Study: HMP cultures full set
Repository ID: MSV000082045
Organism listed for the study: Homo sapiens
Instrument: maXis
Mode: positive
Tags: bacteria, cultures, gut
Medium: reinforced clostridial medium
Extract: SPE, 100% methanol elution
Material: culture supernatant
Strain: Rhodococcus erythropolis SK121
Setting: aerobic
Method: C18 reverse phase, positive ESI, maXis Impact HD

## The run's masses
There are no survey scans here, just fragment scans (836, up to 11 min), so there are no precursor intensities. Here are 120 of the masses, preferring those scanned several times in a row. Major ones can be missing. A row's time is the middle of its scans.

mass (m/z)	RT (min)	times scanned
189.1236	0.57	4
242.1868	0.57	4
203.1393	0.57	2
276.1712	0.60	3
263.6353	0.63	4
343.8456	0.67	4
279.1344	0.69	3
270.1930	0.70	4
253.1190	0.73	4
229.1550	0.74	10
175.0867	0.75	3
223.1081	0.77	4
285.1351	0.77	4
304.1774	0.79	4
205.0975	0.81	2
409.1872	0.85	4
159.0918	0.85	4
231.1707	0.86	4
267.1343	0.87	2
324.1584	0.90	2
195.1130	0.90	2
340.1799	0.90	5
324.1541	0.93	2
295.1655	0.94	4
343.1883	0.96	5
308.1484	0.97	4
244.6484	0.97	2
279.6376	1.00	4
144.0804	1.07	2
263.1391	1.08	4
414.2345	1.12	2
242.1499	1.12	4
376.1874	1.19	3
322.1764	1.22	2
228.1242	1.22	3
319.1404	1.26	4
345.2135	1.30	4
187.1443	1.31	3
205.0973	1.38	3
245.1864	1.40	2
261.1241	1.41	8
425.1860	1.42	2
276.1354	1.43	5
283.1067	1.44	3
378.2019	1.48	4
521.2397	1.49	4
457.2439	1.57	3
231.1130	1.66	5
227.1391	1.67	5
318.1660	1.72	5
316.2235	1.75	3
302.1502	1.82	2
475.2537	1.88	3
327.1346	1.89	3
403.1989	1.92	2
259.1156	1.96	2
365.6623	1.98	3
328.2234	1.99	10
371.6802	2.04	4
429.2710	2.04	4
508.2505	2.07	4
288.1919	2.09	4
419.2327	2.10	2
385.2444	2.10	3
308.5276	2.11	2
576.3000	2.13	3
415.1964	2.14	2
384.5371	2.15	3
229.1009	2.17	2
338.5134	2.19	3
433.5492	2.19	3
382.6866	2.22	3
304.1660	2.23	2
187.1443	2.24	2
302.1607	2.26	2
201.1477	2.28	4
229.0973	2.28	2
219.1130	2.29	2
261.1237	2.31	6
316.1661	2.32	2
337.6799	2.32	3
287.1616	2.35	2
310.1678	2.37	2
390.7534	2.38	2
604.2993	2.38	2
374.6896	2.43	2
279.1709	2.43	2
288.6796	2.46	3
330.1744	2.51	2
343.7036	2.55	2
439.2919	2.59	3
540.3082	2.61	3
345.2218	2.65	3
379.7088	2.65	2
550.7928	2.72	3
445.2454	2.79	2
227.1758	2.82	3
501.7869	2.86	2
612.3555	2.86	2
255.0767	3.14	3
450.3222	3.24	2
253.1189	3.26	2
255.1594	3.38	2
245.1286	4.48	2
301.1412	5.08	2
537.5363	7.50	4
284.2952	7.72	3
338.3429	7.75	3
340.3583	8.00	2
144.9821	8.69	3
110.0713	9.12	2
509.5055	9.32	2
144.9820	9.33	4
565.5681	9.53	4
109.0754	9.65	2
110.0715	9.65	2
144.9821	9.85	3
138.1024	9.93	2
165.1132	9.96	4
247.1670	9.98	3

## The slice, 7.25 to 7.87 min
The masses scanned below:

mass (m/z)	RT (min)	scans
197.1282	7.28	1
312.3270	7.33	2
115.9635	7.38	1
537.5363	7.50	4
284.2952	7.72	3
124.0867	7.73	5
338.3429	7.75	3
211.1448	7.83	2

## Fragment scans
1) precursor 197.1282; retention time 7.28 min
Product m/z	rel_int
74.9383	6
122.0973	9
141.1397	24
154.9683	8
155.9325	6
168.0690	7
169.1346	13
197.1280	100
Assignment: Ion C10H17N2O2+, likely [M+H]+ of C10H16N2O2; structure open.
Peaks:
m/z 122.0973 C8H12N+
m/z 141.1397 C8H17N2+
m/z 169.1346 C9H17N2O+
m/z 197.1280 C10H17N2O2+ (precursor)
Chance of each structure for C10H16N2O2 [M+H]+:
3-ethyl-1-(2-methylcyclopropyl)piperazine-2,5-dione, CCC1NC(=O)CN(C2CC2C)C1=O 0.12
9-ethyl-6,9-diazaspiro[4.5]decane-7,10-dione, CCN1CC(=O)NC2(CCCC2)C1=O 0.06
CCCC1NC(=O)C2CCCN2C1=O 0.05
none of these 0.77

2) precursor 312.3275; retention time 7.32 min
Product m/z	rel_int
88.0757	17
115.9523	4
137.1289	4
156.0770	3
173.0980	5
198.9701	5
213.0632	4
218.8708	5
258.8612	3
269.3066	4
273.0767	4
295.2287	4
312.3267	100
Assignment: Best ion formula, uncertain: C20H42NO+. A better scan would help confirm this.

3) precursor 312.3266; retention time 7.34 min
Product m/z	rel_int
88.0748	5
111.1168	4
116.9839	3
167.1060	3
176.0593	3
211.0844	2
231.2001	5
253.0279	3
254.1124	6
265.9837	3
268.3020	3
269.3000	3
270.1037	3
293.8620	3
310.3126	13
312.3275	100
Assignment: Best ion formula, uncertain: C20H42NO+.

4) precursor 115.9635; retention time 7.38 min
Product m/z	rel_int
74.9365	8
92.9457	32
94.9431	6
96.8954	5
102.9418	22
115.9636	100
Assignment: Likely inorganic or metal-containing ion. A better scan would help confirm this.

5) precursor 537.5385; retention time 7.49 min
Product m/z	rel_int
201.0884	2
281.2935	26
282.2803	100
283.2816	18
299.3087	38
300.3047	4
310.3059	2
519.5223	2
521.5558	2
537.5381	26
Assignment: Tentatively N-[2-(hexadecanoylamino)ethyl]hexadecanamide, CCCCCCCCCCCCCCCC(=O)NCCNC(=O)CCCCCCCCCCCCCCC or a related isomer (C34H68N2O2, [M+H]+). Class: Fatty Acyls. A better scan would help confirm this.
Peaks:
m/z 281.2935 C18H37N2+
m/z 282.2803 C18H36NO+
m/z 537.5381 C34H69N2O2+ (precursor)

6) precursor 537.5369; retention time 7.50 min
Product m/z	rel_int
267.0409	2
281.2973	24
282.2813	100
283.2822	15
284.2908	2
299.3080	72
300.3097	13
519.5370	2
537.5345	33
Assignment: Tentatively N-[2-(hexadecanoylamino)ethyl]hexadecanamide, CCCCCCCCCCCCCCCC(=O)NCCNC(=O)CCCCCCCCCCCCCCC or a related isomer (C34H68N2O2, [M+H]+).
Peaks:
m/z 281.2973 C18H37N2+
m/z 282.2813 C18H36NO+
m/z 299.3080 C18H39N2O+
m/z 537.5345 C34H69N2O2+ (precursor)

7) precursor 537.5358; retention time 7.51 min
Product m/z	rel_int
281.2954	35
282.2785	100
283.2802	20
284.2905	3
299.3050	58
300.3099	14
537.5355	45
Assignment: Tentatively N-[2-(hexadecanoylamino)ethyl]hexadecanamide, CCCCCCCCCCCCCCCC(=O)NCCNC(=O)CCCCCCCCCCCCCCC or a related isomer (C34H68N2O2, [M+H]+).
Peaks:
m/z 281.2954 C18H37N2+
m/z 282.2785 C18H36NO+
m/z 299.3050 C18H39N2O+
m/z 537.5355 C34H69N2O2+ (precursor)

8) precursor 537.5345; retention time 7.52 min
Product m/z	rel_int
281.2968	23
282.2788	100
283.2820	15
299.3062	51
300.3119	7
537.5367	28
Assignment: Tentatively N-[2-(hexadecanoylamino)ethyl]hexadecanamide, CCCCCCCCCCCCCCCC(=O)NCCNC(=O)CCCCCCCCCCCCCCC or a related isomer (C34H68N2O2, [M+H]+). Class: Fatty Acyls.
Peaks:
m/z 281.2968 C18H37N2+
m/z 282.2788 C18H36NO+
m/z 299.3062 C18H39N2O+
m/z 537.5367 C34H69N2O2+ (precursor)

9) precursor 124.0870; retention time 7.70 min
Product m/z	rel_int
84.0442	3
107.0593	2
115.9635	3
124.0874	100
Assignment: Ion C6H10N3+, likely [M+H]+ of C6H9N3; structure open.

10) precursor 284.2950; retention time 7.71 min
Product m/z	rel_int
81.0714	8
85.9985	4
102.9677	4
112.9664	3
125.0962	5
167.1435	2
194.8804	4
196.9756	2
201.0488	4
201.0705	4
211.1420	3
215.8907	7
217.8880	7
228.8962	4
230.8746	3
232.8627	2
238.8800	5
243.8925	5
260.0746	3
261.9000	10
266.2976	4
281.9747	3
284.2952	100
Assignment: Best ion formula, uncertain: C18H38NO+.

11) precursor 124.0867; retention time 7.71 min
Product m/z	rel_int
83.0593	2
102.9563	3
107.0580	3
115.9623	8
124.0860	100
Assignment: Ion C6H10N3+, likely [M+H]+ of C6H9N3; structure open.

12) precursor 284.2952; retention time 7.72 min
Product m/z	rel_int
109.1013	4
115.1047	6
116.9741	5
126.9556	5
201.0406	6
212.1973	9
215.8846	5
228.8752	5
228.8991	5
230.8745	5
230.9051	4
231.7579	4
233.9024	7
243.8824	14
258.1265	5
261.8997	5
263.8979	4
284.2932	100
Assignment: Best ion formula, uncertain: C18H38NO+.

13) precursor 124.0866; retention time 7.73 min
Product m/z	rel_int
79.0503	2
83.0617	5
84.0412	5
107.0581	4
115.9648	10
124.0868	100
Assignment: Composition C6H10N3+; not identified further.

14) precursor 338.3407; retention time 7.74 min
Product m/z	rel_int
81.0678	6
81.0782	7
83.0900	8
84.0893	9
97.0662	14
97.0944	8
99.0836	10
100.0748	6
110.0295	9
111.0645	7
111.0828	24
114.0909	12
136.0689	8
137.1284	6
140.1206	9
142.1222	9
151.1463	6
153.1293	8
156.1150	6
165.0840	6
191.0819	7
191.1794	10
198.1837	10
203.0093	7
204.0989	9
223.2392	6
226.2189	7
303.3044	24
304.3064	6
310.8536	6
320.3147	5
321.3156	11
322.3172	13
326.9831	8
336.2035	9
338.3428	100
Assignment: Best ion formula, uncertain: C22H44NO+.

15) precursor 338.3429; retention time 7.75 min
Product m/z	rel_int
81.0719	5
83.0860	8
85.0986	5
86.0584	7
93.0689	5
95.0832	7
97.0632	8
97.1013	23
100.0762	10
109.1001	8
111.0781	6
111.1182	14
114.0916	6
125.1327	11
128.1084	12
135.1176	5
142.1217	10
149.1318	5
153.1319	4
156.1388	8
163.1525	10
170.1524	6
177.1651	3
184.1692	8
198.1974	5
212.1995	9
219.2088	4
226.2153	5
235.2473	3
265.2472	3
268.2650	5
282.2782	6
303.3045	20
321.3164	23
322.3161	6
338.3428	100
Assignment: A weak lead: FA 22:1 amide, C22H43NO, [M+H]+.
Peaks:
m/z 83.0860 C6H11+
m/z 93.0689 C7H9+
m/z 97.1013 C7H13+
m/z 100.0762 C5H10NO+
m/z 109.1001 C8H13+
m/z 114.0916 C6H12NO+
m/z 125.1327 C9H17+
m/z 135.1176 C10H15+
m/z 142.1217 C8H16NO+
m/z 149.1318 C11H17+
m/z 156.1388 C9H18NO+
m/z 177.1651 C13H21+
m/z 184.1692 C11H22NO+
m/z 212.1995 C13H26NO+
m/z 226.2153 C14H28NO+
m/z 268.2650 C17H34NO+
m/z 282.2782 C18H36NO+
m/z 303.3045 C22H39+
m/z 321.3164 C22H41O+
m/z 338.3428 C22H44NO+ (precursor)

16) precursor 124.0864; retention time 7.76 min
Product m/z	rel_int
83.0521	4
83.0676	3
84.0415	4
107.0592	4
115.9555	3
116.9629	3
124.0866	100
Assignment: Best ion formula, uncertain: C6H10N3+.

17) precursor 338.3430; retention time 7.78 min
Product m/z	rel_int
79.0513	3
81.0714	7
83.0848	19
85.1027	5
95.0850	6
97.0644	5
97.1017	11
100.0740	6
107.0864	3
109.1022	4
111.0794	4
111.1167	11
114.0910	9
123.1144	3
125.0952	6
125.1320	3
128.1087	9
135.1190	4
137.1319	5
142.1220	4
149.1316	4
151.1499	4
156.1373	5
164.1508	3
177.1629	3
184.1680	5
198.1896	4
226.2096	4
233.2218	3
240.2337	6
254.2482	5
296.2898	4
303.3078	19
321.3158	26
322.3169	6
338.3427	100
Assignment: A weak lead: FA 22:1 amide, C22H43NO, [M+H]+.
Peaks:
m/z 83.0848 C6H11+
m/z 95.0850 C7H11+
m/z 97.0644 C6H9O+
m/z 97.1017 C7H13+
m/z 107.0864 C8H11+
m/z 109.1022 C8H13+
m/z 111.0794 C7H11O+
m/z 111.1167 C8H15+
m/z 114.0910 C6H12NO+
m/z 125.0952 C8H13O+
m/z 125.1320 C9H17+
m/z 137.1319 C10H17+
m/z 142.1220 C8H16NO+
m/z 149.1316 C11H17+
m/z 156.1373 C9H18NO+
m/z 177.1629 C13H21+
m/z 240.2337 C15H30NO+
m/z 254.2482 C16H32NO+
m/z 321.3158 C22H41O+
m/z 338.3427 C22H44NO+ (precursor)

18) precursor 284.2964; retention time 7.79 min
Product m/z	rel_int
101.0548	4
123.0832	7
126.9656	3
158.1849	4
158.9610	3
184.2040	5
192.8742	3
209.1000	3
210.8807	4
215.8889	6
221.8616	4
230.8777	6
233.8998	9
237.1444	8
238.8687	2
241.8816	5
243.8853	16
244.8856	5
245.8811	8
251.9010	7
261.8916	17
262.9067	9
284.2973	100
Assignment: Composition C18H38NO+; not identified further. A better scan would help confirm this.

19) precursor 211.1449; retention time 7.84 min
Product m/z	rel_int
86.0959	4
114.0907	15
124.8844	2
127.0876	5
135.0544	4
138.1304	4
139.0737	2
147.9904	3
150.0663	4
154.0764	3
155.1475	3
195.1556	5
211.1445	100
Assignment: Tentatively Cyclo(proline-leucine), CC(C)CC1NC(=O)C2CCCN2C1=O or a related isomer (C11H18N2O2, [M+H]+).
Peaks:
m/z 86.0959 C5H12N+
m/z 114.0907 C6H12NO+
m/z 127.0876 C6H11N2O+
m/z 150.0663 C9H10O2+•
m/z 211.1445 C11H19N2O2+ (precursor)

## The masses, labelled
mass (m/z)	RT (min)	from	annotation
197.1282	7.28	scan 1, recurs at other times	probably C10H16N2O2 [M+H]+ (perhaps background, or a peak's tail)
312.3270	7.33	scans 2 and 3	tentatively C20H42NO+
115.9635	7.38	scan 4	probably an inorganic or metal-containing ion
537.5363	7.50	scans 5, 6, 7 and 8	tentatively N-[2-(hexadecanoylamino)ethyl]hexadecanamide or an isomer, C34H68N2O2 [M+H]+, usually a lab contaminant
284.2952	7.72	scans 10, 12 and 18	tentatively C18H38NO+
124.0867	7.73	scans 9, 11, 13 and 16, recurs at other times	probably C6H9N3 [M+H]+ (perhaps background, or a peak's tail)
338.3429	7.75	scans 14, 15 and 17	tentatively FA 22:1 amide, C22H43NO [M+H]+, usually a lab contaminant
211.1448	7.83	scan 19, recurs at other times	tentatively Cyclo(proline-leucine) or an isomer, C11H18N2O2 [M+H]+ (perhaps background, or a peak's tail)